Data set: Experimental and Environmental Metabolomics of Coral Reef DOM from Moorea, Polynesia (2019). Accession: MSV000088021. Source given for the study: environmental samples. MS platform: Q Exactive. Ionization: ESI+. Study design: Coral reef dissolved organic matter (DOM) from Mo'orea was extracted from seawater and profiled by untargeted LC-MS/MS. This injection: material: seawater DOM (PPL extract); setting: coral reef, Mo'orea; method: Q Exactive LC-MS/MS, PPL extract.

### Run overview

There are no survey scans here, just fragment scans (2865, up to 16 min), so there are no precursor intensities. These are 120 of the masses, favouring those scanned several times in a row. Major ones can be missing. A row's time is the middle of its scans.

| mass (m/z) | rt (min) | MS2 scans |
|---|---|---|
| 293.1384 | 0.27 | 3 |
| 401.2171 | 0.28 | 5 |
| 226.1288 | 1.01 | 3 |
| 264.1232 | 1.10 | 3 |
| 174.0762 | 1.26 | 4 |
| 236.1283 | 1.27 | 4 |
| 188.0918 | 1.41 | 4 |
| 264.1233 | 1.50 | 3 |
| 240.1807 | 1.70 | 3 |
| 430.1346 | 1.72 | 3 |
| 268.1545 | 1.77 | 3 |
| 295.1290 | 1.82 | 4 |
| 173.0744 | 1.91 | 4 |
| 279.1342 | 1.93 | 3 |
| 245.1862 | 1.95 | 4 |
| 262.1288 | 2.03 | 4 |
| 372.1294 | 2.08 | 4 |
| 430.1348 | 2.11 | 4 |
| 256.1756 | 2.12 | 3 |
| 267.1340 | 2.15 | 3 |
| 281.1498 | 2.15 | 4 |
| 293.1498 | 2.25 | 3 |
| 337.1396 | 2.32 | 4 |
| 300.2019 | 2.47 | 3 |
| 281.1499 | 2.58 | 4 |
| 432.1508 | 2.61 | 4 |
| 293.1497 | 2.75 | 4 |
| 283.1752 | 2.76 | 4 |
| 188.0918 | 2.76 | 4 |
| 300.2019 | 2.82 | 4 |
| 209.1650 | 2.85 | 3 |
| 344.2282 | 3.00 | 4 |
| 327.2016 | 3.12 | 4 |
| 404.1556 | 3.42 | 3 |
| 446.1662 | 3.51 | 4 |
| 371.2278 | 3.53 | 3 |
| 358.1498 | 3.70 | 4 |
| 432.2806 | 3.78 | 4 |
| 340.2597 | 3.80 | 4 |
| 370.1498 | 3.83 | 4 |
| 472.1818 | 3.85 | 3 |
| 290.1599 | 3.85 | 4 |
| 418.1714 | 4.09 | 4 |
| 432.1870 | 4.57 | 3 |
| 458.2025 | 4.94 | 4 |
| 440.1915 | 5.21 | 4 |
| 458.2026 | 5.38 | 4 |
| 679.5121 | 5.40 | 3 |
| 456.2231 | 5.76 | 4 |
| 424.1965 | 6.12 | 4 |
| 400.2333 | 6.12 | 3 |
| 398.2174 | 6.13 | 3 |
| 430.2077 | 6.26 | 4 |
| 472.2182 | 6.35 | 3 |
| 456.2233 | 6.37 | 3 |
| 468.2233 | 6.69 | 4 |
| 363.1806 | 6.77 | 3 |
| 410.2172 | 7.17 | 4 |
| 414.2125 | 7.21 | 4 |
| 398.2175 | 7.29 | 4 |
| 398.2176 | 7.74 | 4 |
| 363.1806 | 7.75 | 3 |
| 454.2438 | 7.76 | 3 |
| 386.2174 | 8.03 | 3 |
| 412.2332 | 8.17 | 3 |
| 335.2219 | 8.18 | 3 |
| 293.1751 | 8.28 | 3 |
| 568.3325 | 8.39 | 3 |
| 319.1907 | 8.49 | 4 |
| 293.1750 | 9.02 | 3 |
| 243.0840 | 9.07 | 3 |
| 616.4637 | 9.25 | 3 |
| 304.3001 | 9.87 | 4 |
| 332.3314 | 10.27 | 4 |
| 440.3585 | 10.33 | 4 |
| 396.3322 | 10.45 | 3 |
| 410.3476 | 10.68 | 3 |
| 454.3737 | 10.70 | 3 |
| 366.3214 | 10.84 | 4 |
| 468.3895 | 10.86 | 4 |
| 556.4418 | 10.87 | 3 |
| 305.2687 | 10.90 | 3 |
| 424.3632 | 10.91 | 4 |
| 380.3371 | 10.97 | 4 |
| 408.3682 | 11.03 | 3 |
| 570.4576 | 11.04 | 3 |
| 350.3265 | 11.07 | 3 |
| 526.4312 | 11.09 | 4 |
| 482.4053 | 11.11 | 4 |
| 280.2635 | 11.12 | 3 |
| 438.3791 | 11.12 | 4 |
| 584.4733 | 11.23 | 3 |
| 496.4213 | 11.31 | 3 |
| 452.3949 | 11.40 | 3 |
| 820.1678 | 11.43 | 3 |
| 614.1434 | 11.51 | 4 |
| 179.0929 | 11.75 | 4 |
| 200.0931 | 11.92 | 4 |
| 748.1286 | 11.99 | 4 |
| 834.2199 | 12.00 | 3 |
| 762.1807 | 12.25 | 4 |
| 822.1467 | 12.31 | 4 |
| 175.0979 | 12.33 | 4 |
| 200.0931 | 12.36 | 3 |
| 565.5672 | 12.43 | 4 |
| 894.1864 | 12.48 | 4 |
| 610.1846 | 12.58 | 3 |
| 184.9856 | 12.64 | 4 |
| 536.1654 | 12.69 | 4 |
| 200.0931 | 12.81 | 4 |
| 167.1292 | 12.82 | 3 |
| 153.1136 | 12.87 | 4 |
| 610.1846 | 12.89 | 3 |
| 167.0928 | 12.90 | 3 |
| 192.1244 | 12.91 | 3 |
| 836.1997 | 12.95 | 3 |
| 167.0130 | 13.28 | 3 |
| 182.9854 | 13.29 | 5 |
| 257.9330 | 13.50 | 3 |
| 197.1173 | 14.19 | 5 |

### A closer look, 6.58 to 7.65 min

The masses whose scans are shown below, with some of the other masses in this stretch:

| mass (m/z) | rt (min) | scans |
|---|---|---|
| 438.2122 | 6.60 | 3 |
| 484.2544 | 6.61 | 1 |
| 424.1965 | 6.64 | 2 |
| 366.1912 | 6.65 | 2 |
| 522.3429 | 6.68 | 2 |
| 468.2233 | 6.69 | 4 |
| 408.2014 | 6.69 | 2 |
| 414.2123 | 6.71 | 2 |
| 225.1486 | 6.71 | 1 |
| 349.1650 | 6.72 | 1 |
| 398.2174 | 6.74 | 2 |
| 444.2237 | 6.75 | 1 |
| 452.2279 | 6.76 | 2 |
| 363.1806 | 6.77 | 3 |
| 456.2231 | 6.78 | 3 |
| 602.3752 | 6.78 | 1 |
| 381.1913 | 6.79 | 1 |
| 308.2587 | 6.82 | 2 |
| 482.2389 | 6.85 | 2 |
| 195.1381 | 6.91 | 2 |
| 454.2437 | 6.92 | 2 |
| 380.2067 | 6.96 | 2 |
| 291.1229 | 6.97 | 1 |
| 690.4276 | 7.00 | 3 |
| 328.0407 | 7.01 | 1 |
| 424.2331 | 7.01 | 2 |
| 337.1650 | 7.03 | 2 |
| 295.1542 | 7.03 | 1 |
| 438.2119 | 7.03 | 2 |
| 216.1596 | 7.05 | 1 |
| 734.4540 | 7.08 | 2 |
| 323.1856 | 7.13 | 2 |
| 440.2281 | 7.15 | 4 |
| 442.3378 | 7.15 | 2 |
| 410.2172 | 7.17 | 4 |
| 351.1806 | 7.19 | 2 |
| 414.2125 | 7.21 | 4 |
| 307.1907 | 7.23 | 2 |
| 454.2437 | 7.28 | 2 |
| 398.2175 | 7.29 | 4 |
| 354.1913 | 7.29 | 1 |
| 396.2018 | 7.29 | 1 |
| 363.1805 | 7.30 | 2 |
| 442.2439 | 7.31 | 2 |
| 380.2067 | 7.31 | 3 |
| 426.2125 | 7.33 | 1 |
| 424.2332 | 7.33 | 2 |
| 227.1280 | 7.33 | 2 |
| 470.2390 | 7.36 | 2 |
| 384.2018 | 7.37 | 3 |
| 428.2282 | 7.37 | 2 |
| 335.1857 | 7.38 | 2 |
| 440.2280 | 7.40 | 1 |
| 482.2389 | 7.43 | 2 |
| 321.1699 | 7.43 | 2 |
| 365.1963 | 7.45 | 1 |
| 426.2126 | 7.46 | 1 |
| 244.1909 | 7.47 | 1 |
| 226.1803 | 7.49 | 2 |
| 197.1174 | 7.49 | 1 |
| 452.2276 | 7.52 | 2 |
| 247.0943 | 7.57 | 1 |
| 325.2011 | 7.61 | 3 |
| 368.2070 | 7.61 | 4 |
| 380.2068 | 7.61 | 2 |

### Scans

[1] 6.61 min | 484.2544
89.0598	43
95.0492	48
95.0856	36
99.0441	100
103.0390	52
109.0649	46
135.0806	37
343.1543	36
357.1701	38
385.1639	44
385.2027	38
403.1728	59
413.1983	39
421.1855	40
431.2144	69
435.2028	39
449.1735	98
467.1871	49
Ion formula probably C24H38NO9+. Confidence 0.56.
Assigned peaks:
435.2028 C23H31O8+
431.2144 C20H33NO9+•
421.1855 C22H29O8+
385.2027 C23H29O5+
385.1639 C22H25O6+
357.1701 C21H25O5+
135.0806 C9H11O+
109.0649 C7H9O+
103.0390 C4H7O3+
99.0441 C5H7O2+
95.0856 C7H11+
95.0492 C6H7O+
89.0598 C4H9O2+

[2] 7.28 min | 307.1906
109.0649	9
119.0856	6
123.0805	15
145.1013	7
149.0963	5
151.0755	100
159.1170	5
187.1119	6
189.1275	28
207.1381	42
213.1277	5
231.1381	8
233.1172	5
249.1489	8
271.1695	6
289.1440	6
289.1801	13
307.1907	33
Composition C18H27O4+; not identified further. Confidence 1.00.
Assigned peaks:
307.1907 C18H27O4+ precursor
289.1801 C18H25O3+
271.1695 C18H23O2+
249.1489 C15H21O3+
233.1172 C14H17O3+
231.1381 C15H19O2+
213.1277 C15H17O+
207.1381 C13H19O2+
189.1275 C13H17O+
187.1119 C13H15O+
159.1170 C12H15+
151.0755 C9H11O2+
149.0963 C10H13O+
145.1013 C11H13+
123.0805 C8H11O+
119.0856 C9H11+
109.0649 C7H9O+

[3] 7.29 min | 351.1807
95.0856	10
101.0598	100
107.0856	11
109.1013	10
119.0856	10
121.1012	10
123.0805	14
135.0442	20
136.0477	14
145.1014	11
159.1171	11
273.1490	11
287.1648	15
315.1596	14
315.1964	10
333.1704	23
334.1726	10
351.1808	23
Composition C19H27O6+; not identified further. Confidence 1.00.
Assigned peaks:
351.1808 C19H27O6+ precursor
333.1704 C19H25O5+
315.1596 C19H23O4+
287.1648 C18H23O3+
273.1490 C17H21O3+
159.1171 C12H15+
145.1014 C11H13+
135.0442 C8H7O2+
123.0805 C8H11O+
121.1012 C9H13+
119.0856 C9H11+
109.1013 C8H13+
107.0856 C8H11+
101.0598 C5H9O2+
95.0856 C7H11+

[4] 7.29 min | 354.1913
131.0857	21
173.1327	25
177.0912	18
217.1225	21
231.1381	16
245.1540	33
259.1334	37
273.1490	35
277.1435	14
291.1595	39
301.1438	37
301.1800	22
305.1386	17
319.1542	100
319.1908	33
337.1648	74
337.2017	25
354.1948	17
Ion C18H28NO6+, likely [M+NH4]+ of C18H24O6; structure open. Confidence 0.99.
Assigned peaks:
354.1948 C18H28NO6+ precursor
337.1648 C18H25O6+
319.1542 C18H23O5+
305.1386 C17H21O5+
301.1438 C18H21O4+
291.1595 C17H23O4+
277.1435 C16H21O4+
273.1490 C17H21O3+
259.1334 C16H19O3+
245.1540 C16H21O2+
231.1381 C15H19O2+
217.1225 C14H17O2+
177.0912 C11H13O2+
173.1327 C13H17+
131.0857 C10H11+

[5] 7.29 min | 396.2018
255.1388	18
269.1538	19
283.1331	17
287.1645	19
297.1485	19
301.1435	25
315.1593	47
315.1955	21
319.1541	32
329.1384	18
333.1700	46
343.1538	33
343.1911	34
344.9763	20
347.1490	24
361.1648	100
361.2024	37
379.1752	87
Ion C20H30NO7+, likely [M+NH4]+ of C20H26O7; structure open. Confidence 0.97.
Assigned peaks:
379.1752 C20H27O7+
361.1648 C20H25O6+
347.1490 C19H23O6+
343.1538 C20H23O5+
333.1700 C19H25O5+
329.1384 C19H21O5+
319.1541 C18H23O5+
315.1593 C19H23O4+
301.1435 C18H21O4+
297.1485 C19H21O3+
287.1645 C18H23O3+
283.1331 C18H19O3+
269.1538 C18H21O2+
255.1388 C17H19O2+

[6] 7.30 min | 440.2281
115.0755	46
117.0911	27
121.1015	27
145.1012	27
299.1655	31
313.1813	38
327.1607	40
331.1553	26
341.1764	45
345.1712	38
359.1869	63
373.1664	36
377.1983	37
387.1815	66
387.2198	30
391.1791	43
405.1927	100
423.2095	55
Ion C22H34NO8+, likely [M+NH4]+ of C22H30O8; structure open. Confidence 0.94.
Assigned peaks:
405.1927 C22H29O7+
387.1815 C22H27O6+
373.1664 C21H25O6+
359.1869 C21H27O5+
345.1712 C20H25O5+
341.1764 C21H25O4+
331.1553 C19H23O5+
327.1607 C20H23O4+
313.1813 C20H25O3+
299.1655 C19H23O3+
145.1012 C11H13+
121.1015 C9H13+
117.0911 C6H13O2+
115.0755 C6H11O2+

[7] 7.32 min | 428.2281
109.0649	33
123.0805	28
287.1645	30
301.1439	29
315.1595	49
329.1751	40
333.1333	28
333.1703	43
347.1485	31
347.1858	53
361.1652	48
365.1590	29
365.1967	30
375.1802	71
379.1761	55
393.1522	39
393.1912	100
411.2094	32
Ion C21H34NO8+, likely [M+NH4]+ of C21H30O8; structure open. Confidence 0.98.
Assigned peaks:
393.1912 C21H29O7+
379.1761 C20H27O7+
375.1802 C21H27O6+
365.1967 C20H29O6+
365.1590 C19H25O7+
361.1652 C20H25O6+
347.1858 C20H27O5+
347.1485 C19H23O6+
333.1703 C19H25O5+
333.1333 C18H21O6+
329.1751 C20H25O4+
315.1595 C19H23O4+
301.1439 C18H21O4+
287.1645 C18H23O3+
123.0805 C8H11O+
109.0649 C7H9O+

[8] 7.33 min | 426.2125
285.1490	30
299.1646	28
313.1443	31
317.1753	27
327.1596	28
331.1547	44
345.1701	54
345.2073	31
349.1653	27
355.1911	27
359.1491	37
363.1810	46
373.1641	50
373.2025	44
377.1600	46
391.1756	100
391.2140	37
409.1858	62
Ion C21H32NO8+, likely [M+NH4]+ of C21H28O8; structure open. Confidence 0.97.
Assigned peaks:
409.1858 C21H29O8+
391.1756 C21H27O7+
377.1600 C20H25O7+
373.1641 C21H25O6+
363.1810 C20H27O6+
359.1491 C20H23O6+
349.1653 C19H25O6+
345.1701 C20H25O5+
331.1547 C19H23O5+
327.1596 C20H23O4+
317.1753 C19H25O4+
313.1443 C19H21O4+
299.1646 C19H23O3+
285.1490 C18H21O3+

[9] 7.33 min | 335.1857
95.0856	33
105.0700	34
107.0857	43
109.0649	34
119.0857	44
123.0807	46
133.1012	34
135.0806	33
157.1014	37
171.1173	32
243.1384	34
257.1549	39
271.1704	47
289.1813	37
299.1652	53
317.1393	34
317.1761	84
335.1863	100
Ion formula probably C19H27O5+. Confidence 0.65.
Assigned peaks:
335.1863 C19H27O5+ precursor
317.1761 C19H25O4+
299.1652 C19H23O3+
271.1704 C18H23O2+
243.1384 C16H19O2+
171.1173 C13H15+
157.1014 C12H13+
135.0806 C9H11O+
133.1012 C10H13+
123.0807 C8H11O+
119.0857 C9H11+
109.0649 C7H9O+
107.0857 C8H11+
105.0700 C8H9+
95.0856 C7H11+

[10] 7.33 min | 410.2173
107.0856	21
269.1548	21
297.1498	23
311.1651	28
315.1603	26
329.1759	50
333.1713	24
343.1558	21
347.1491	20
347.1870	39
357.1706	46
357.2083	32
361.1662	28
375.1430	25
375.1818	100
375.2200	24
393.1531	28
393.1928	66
Ion C21H32NO7+, likely [M+NH4]+ of C21H28O7; structure open. Confidence 0.99.
Assigned peaks:
375.1818 C21H27O6+
361.1662 C20H25O6+
357.1706 C21H25O5+
347.1870 C20H27O5+
347.1491 C19H23O6+
333.1713 C19H25O5+
329.1759 C20H25O4+
315.1603 C19H23O4+
311.1651 C20H23O3+
297.1498 C19H21O3+
269.1548 C18H21O2+
107.0856 C8H11+

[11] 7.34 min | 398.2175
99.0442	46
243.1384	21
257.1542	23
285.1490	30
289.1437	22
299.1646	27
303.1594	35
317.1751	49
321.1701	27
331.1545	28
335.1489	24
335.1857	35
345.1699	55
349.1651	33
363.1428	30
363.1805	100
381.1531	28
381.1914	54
Ion C20H32NO7+, likely [M+NH4]+ of C20H28O7; structure open. Confidence 0.96.
Assigned peaks:
381.1914 C20H29O7+
363.1805 C20H27O6+
349.1651 C19H25O6+
345.1699 C20H25O5+
335.1857 C19H27O5+
335.1489 C18H23O6+
331.1545 C19H23O5+
321.1701 C18H25O5+
317.1751 C19H25O4+
303.1594 C18H23O4+
299.1646 C19H23O3+
289.1437 C17H21O4+
285.1490 C18H21O3+
257.1542 C17H21O2+
99.0442 C5H7O2+

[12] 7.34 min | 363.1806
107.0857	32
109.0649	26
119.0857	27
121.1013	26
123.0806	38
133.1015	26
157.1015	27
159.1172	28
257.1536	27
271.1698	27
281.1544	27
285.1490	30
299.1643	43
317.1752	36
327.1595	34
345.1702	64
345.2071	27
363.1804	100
Elutes with scan 11, and the two masses fit one molecule, C20H28O7, as [M+NH4]+ there and [M+H-H2O]+ here. That would make the ion C20H27O6+.
Assigned peaks:
363.1804 C20H27O6+ precursor
345.1702 C20H25O5+
327.1595 C20H23O4+
317.1752 C19H25O4+
299.1643 C19H23O3+
285.1490 C18H21O3+
281.1544 C19H21O2+
271.1698 C18H23O2+
257.1536 C17H21O2+
159.1172 C12H15+
157.1015 C12H13+
133.1015 C10H13+
123.0806 C8H11O+
121.1013 C9H13+
119.0857 C9H11+
109.0649 C7H9O+
107.0857 C8H11+

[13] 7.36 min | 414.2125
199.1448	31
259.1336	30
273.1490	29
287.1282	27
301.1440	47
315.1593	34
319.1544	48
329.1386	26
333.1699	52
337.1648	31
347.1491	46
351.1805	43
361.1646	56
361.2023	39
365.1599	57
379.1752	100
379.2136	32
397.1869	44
Ion C20H32NO8+, likely [M+NH4]+ of C20H28O8; structure open. Confidence 0.96.
Assigned peaks:
397.1869 C20H29O8+
379.1752 C20H27O7+
365.1599 C19H25O7+
361.1646 C20H25O6+
351.1805 C19H27O6+
347.1491 C19H23O6+
337.1648 C18H25O6+
333.1699 C19H25O5+
329.1386 C19H21O5+
319.1544 C18H23O5+
315.1593 C19H23O4+
301.1440 C18H21O4+
287.1282 C17H19O4+
273.1490 C17H21O3+

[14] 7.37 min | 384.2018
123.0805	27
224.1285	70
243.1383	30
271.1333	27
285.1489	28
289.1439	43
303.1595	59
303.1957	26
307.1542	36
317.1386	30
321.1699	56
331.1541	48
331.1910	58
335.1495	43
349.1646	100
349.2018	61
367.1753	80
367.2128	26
Composition C19H30NO7+; not identified further. Confidence 1.00.
Assigned peaks:
367.1753 C19H27O7+
349.1646 C19H25O6+
335.1495 C18H23O6+
331.1541 C19H23O5+
321.1699 C18H25O5+
317.1386 C18H21O5+
307.1542 C17H23O5+
303.1595 C18H23O4+
289.1439 C17H21O4+
285.1489 C18H21O3+
271.1333 C17H19O3+
243.1383 C16H19O2+
224.1285 C12H18NO3+
123.0805 C8H11O+

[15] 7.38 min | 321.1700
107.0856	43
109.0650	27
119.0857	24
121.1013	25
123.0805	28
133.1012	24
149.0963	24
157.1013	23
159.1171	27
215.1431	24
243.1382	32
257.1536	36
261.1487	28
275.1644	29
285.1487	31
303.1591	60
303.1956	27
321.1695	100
Composition C18H25O5+; not identified further. Confidence 1.00.
Assigned peaks:
321.1695 C18H25O5+ precursor
303.1591 C18H23O4+
285.1487 C18H21O3+
275.1644 C17H23O3+
261.1487 C16H21O3+
257.1536 C17H21O2+
243.1382 C16H19O2+
215.1431 C15H19O+
159.1171 C12H15+
157.1013 C12H13+
149.0963 C10H13O+
133.1012 C10H13+
123.0805 C8H11O+
121.1013 C9H13+
119.0857 C9H11+
109.0650 C7H9O+
107.0856 C8H11+

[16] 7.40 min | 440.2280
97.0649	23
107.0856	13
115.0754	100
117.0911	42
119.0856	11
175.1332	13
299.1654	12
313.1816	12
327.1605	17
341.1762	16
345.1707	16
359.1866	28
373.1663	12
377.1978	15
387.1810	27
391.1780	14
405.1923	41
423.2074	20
Ion C22H34NO8+, likely [M+NH4]+ of C22H30O8; structure open. Confidence 0.99.
Assigned peaks:
405.1923 C22H29O7+
387.1810 C22H27O6+
373.1663 C21H25O6+
359.1866 C21H27O5+
345.1707 C20H25O5+
341.1762 C21H25O4+
327.1605 C20H23O4+
299.1654 C19H23O3+
175.1332 C9H19O3+
119.0856 C9H11+
117.0911 C6H13O2+
115.0754 C6H11O2+
107.0856 C8H11+
97.0649 C6H9O+

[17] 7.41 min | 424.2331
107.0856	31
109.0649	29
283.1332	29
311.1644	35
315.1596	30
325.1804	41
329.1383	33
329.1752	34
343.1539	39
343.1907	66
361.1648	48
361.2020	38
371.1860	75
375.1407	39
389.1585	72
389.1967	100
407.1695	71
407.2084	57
Ion C22H34NO7+, likely [M+NH4]+ of C22H30O7; structure open. Confidence 0.97.
Assigned peaks:
407.2084 C22H31O7+
389.1967 C22H29O6+
371.1860 C22H27O5+
361.2020 C21H29O5+
361.1648 C20H25O6+
343.1907 C21H27O4+
343.1539 C20H23O5+
329.1752 C20H25O4+
329.1383 C19H21O5+
325.1804 C21H25O3+
315.1596 C19H23O4+
311.1644 C20H23O3+
109.0649 C7H9O+
107.0856 C8H11+

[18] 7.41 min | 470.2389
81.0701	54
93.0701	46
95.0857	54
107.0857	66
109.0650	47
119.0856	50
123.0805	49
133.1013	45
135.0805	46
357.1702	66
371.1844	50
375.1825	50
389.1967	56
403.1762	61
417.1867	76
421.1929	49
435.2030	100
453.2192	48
Ion C23H36NO9+, likely [M+NH4]+ of C23H32O9; structure open. Confidence 0.97.
Assigned peaks:
435.2030 C23H31O8+
403.1762 C22H27O7+
389.1967 C22H29O6+
371.1844 C22H27O5+
357.1702 C21H25O5+
135.0805 C9H11O+
133.1013 C10H13+
123.0805 C8H11O+
119.0856 C9H11+
109.0650 C7H9O+
107.0857 C8H11+
95.0857 C7H11+
93.0701 C7H9+
81.0701 C6H9+

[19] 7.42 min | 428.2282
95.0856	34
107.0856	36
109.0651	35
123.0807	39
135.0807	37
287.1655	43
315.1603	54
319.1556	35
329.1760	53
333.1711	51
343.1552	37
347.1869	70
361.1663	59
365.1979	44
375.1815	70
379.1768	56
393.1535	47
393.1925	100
Ion C21H34NO8+, likely [M+NH4]+ of C21H30O8; structure open. Confidence 0.99.
Assigned peaks:
393.1925 C21H29O7+
379.1768 C20H27O7+
375.1815 C21H27O6+
361.1663 C20H25O6+
347.1869 C20H27O5+
343.1552 C20H23O5+
333.1711 C19H25O5+
329.1760 C20H25O4+
319.1556 C18H23O5+
315.1603 C19H23O4+
287.1655 C18H23O3+
135.0807 C9H11O+
123.0807 C8H11O+
109.0651 C7H9O+
107.0856 C8H11+
95.0856 C7H11+

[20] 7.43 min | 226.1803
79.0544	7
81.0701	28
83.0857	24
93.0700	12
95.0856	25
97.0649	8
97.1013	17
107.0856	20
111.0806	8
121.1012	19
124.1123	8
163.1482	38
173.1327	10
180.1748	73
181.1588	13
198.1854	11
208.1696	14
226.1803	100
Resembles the [M+H-H2O]+ spectrum of Brassylic acid (O=C(O)CCCCCCCCCCCC(=O)O, m/z 227.1642); the precursor differs by +HN -O. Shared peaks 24, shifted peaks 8. That gives C13H24NO2+. Suggests O replaced by NH (such as acid to amide). The formula is firmer than the structure.
Assigned peaks:
226.1803 C13H24NO2+ precursor
208.1696 C13H22NO+
181.1588 C12H21O+
180.1748 C12H22N+
173.1327 C13H17+
163.1482 C12H19+
124.1123 C8H14N+
121.1012 C9H13+
111.0806 C7H11O+
107.0856 C8H11+
97.1013 C7H13+
97.0649 C6H9O+
95.0856 C7H11+
93.0700 C7H9+
83.0857 C6H11+
81.0701 C6H9+
79.0544 C6H7+

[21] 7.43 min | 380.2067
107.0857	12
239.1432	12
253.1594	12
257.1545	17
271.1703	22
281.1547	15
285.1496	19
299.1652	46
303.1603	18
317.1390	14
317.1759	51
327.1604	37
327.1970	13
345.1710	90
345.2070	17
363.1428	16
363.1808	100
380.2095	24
Composition C20H30NO6+; not identified further. Confidence 1.00.
Assigned peaks:
380.2095 C20H30NO6+ precursor
363.1808 C20H27O6+
345.1710 C20H25O5+
327.1604 C20H23O4+
317.1759 C19H25O4+
317.1390 C18H21O5+
303.1603 C18H23O4+
299.1652 C19H23O3+
285.1496 C18H21O3+
281.1547 C19H21O2+
271.1703 C18H23O2+
257.1545 C17H21O2+
253.1594 C18H21O+
239.1432 C17H19O+
107.0857 C8H11+

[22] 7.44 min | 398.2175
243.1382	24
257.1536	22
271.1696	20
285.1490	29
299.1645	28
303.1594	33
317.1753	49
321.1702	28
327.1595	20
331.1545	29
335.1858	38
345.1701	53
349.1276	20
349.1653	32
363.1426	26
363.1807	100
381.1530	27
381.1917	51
Ion C20H32NO7+, likely [M+NH4]+ of C20H28O7; structure open. Confidence 0.95.
Assigned peaks:
381.1917 C20H29O7+
363.1807 C20H27O6+
349.1653 C19H25O6+
345.1701 C20H25O5+
335.1858 C19H27O5+
331.1545 C19H23O5+
327.1595 C20H23O4+
321.1702 C18H25O5+
317.1753 C19H25O4+
303.1594 C18H23O4+
299.1645 C19H23O3+
285.1490 C18H21O3+
271.1696 C18H23O2+
257.1536 C17H21O2+

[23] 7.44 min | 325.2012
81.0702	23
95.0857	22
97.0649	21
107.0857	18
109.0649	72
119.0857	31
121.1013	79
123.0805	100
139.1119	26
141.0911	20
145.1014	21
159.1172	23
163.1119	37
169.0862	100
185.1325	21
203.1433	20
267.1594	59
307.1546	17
Composition C18H29O5+; not identified further. Confidence 0.99.
Assigned peaks:
267.1594 C15H23O4+
203.1433 C14H19O+
169.0862 C9H13O3+
163.1119 C11H15O+
159.1172 C12H15+
145.1014 C11H13+
141.0911 C8H13O2+
139.1119 C9H15O+
123.0805 C8H11O+
121.1013 C9H13+
119.0857 C9H11+
109.0649 C7H9O+
107.0857 C8H11+
97.0649 C6H9O+
95.0857 C7H11+
81.0702 C6H9+

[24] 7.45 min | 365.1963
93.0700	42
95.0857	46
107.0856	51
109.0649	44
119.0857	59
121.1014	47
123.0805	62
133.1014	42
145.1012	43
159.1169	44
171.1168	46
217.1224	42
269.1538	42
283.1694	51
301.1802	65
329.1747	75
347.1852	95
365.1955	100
Composition C20H29O6+; not identified further. Confidence 1.00.
Assigned peaks:
365.1955 C20H29O6+ precursor
347.1852 C20H27O5+
329.1747 C20H25O4+
301.1802 C19H25O3+
283.1694 C19H23O2+
269.1538 C18H21O2+
217.1224 C14H17O2+
171.1168 C13H15+
159.1169 C12H15+
145.1012 C11H13+
133.1014 C10H13+
123.0805 C8H11O+
121.1014 C9H13+
119.0857 C9H11+
109.0649 C7H9O+
107.0856 C8H11+
95.0857 C7H11+
93.0700 C7H9+

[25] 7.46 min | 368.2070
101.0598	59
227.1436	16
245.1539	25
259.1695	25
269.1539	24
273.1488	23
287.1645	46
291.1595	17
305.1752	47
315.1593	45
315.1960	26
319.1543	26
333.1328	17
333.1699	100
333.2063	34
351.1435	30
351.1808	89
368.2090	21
Ion C19H30NO6+, likely [M+NH4]+ of C19H26O6; structure open. Confidence 0.99.
Assigned peaks:
368.2090 C19H30NO6+ precursor
351.1808 C19H27O6+
333.1699 C19H25O5+
319.1543 C18H23O5+
315.1593 C19H23O4+
305.1752 C18H25O4+
291.1595 C17H23O4+
287.1645 C18H23O3+
273.1488 C17H21O3+
269.1539 C18H21O2+
259.1695 C17H23O2+
245.1539 C16H21O2+
227.1436 C16H19O+
101.0598 C5H9O2+

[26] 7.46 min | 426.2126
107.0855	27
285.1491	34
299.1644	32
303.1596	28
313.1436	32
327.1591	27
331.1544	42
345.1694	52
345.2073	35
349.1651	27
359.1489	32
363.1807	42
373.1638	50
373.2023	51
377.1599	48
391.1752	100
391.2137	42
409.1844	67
Ion C21H32NO8+, likely [M+NH4]+ of C21H28O8; structure open. Confidence 0.98.
Assigned peaks:
391.1752 C21H27O7+
377.1599 C20H25O7+
373.1638 C21H25O6+
363.1807 C20H27O6+
359.1489 C20H23O6+
349.1651 C19H25O6+
345.1694 C20H25O5+
331.1544 C19H23O5+
327.1591 C20H23O4+
313.1436 C19H21O4+
303.1596 C18H23O4+
299.1644 C19H23O3+
285.1491 C18H21O3+
107.0855 C8H11+

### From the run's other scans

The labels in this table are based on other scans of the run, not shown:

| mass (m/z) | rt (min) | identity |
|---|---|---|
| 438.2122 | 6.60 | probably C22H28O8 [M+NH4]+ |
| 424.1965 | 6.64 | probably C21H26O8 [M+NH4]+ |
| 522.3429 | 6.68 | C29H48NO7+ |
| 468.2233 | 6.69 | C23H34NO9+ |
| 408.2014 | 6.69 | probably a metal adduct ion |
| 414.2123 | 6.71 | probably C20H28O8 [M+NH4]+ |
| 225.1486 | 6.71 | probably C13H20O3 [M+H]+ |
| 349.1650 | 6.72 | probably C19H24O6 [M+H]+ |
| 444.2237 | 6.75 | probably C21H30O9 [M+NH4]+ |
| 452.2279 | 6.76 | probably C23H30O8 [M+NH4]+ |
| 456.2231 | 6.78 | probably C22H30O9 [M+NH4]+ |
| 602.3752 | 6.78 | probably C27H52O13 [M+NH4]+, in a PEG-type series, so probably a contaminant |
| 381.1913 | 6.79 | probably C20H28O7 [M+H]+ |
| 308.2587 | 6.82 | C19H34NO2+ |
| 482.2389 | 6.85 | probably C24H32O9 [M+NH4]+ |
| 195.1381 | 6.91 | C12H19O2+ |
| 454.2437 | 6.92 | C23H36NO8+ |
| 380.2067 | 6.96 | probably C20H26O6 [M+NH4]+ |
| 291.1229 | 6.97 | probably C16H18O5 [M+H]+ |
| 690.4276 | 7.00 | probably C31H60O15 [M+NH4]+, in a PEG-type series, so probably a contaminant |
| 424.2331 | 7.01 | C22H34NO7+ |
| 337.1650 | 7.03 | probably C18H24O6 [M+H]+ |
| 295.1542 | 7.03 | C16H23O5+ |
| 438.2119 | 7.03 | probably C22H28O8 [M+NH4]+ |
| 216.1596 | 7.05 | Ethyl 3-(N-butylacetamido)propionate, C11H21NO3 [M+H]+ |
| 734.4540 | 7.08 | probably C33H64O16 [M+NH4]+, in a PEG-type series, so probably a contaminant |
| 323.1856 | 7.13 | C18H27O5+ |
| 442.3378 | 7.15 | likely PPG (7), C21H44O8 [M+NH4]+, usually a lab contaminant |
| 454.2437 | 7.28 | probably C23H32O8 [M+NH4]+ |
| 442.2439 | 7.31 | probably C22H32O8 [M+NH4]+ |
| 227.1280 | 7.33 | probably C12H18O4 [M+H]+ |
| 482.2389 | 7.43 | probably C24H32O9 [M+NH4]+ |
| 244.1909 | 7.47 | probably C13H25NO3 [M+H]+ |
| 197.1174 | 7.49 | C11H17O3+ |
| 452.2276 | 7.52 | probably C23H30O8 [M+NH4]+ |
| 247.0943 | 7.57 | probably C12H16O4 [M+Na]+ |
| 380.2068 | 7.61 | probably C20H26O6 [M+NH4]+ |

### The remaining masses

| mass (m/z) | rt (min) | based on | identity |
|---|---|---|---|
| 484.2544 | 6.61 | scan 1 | tentatively C24H38NO9+ |
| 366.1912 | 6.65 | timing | probably [M+NH4]+ of the molecule that gives 349.1650 (C19H24O6) |
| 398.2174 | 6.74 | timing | probably [M+NH4]+ of the molecule that gives 381.1913 (C20H28O7) |
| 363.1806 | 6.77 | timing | probably [M+H-H2O]+ of the molecule that gives 381.1913 (C20H28O7) |
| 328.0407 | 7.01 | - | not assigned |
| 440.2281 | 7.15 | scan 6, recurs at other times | probably C22H30O8 [M+NH4]+ (perhaps background, or a peak's tail) |
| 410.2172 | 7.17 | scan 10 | probably C21H28O7 [M+NH4]+ |
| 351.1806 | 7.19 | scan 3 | C19H27O6+ |
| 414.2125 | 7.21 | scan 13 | probably C20H28O8 [M+NH4]+ |
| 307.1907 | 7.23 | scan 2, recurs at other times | C18H27O4+ (perhaps background, or a peak's tail) |
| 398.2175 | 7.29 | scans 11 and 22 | probably C20H28O7 [M+NH4]+ |
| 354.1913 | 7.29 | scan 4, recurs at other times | probably C18H24O6 [M+NH4]+ (perhaps background, or a peak's tail) |
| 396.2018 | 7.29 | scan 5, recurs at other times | probably C20H26O7 [M+NH4]+ (perhaps background, or a peak's tail) |
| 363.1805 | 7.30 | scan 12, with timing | probably [M+H-H2O]+ of the molecule that gives 398.2175 (C20H28O7) |
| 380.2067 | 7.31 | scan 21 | C20H30NO6+ |
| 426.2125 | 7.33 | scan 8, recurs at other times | probably C21H28O8 [M+NH4]+ (perhaps background, or a peak's tail) |
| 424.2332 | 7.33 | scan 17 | probably C22H30O7 [M+NH4]+ |
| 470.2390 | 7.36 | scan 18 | probably C23H32O9 [M+NH4]+ |
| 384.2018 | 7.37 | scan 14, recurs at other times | C19H30NO7+ (perhaps background, or a peak's tail) |
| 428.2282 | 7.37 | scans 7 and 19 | probably C21H30O8 [M+NH4]+ |
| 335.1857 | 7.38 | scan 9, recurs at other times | tentatively C19H27O5+ (perhaps background, or a peak's tail) |
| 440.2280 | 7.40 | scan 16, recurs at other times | probably C22H30O8 [M+NH4]+ (perhaps background, or a peak's tail) |
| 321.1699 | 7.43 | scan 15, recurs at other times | C18H25O5+ (perhaps background, or a peak's tail) |
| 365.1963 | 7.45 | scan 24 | C20H29O6+ |
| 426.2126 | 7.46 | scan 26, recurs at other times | probably C21H28O8 [M+NH4]+ (perhaps background, or a peak's tail) |
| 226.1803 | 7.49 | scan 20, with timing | probably [M+H-H2O]+ of the molecule that gives 244.1909 (C13H25NO3) |
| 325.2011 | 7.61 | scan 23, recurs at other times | C18H29O5+ (perhaps background, or a peak's tail) |
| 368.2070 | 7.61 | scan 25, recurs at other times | probably C19H26O6 [M+NH4]+ (perhaps background, or a peak's tail) |

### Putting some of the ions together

- At 6.72 min, 2 masses probably come from one molecule, C19H24O6: 349.1650 [M+H]+ and 366.1912 [M+NH4]+.
- At 6.79 min, 3 masses probably come from one molecule, C20H28O7: 381.1913 [M+H]+, 398.2174 [M+NH4]+ and 363.1806 [M+H-H2O]+.
- At 7.29 min, 2 masses probably come from one molecule, C20H28O7: 398.2175 [M+NH4]+ and 363.1805 [M+H-H2O]+.
- At 7.47 min, 2 masses probably come from one molecule, C13H25NO3: 244.1909 [M+H]+ and 226.1803 [M+H-H2O]+.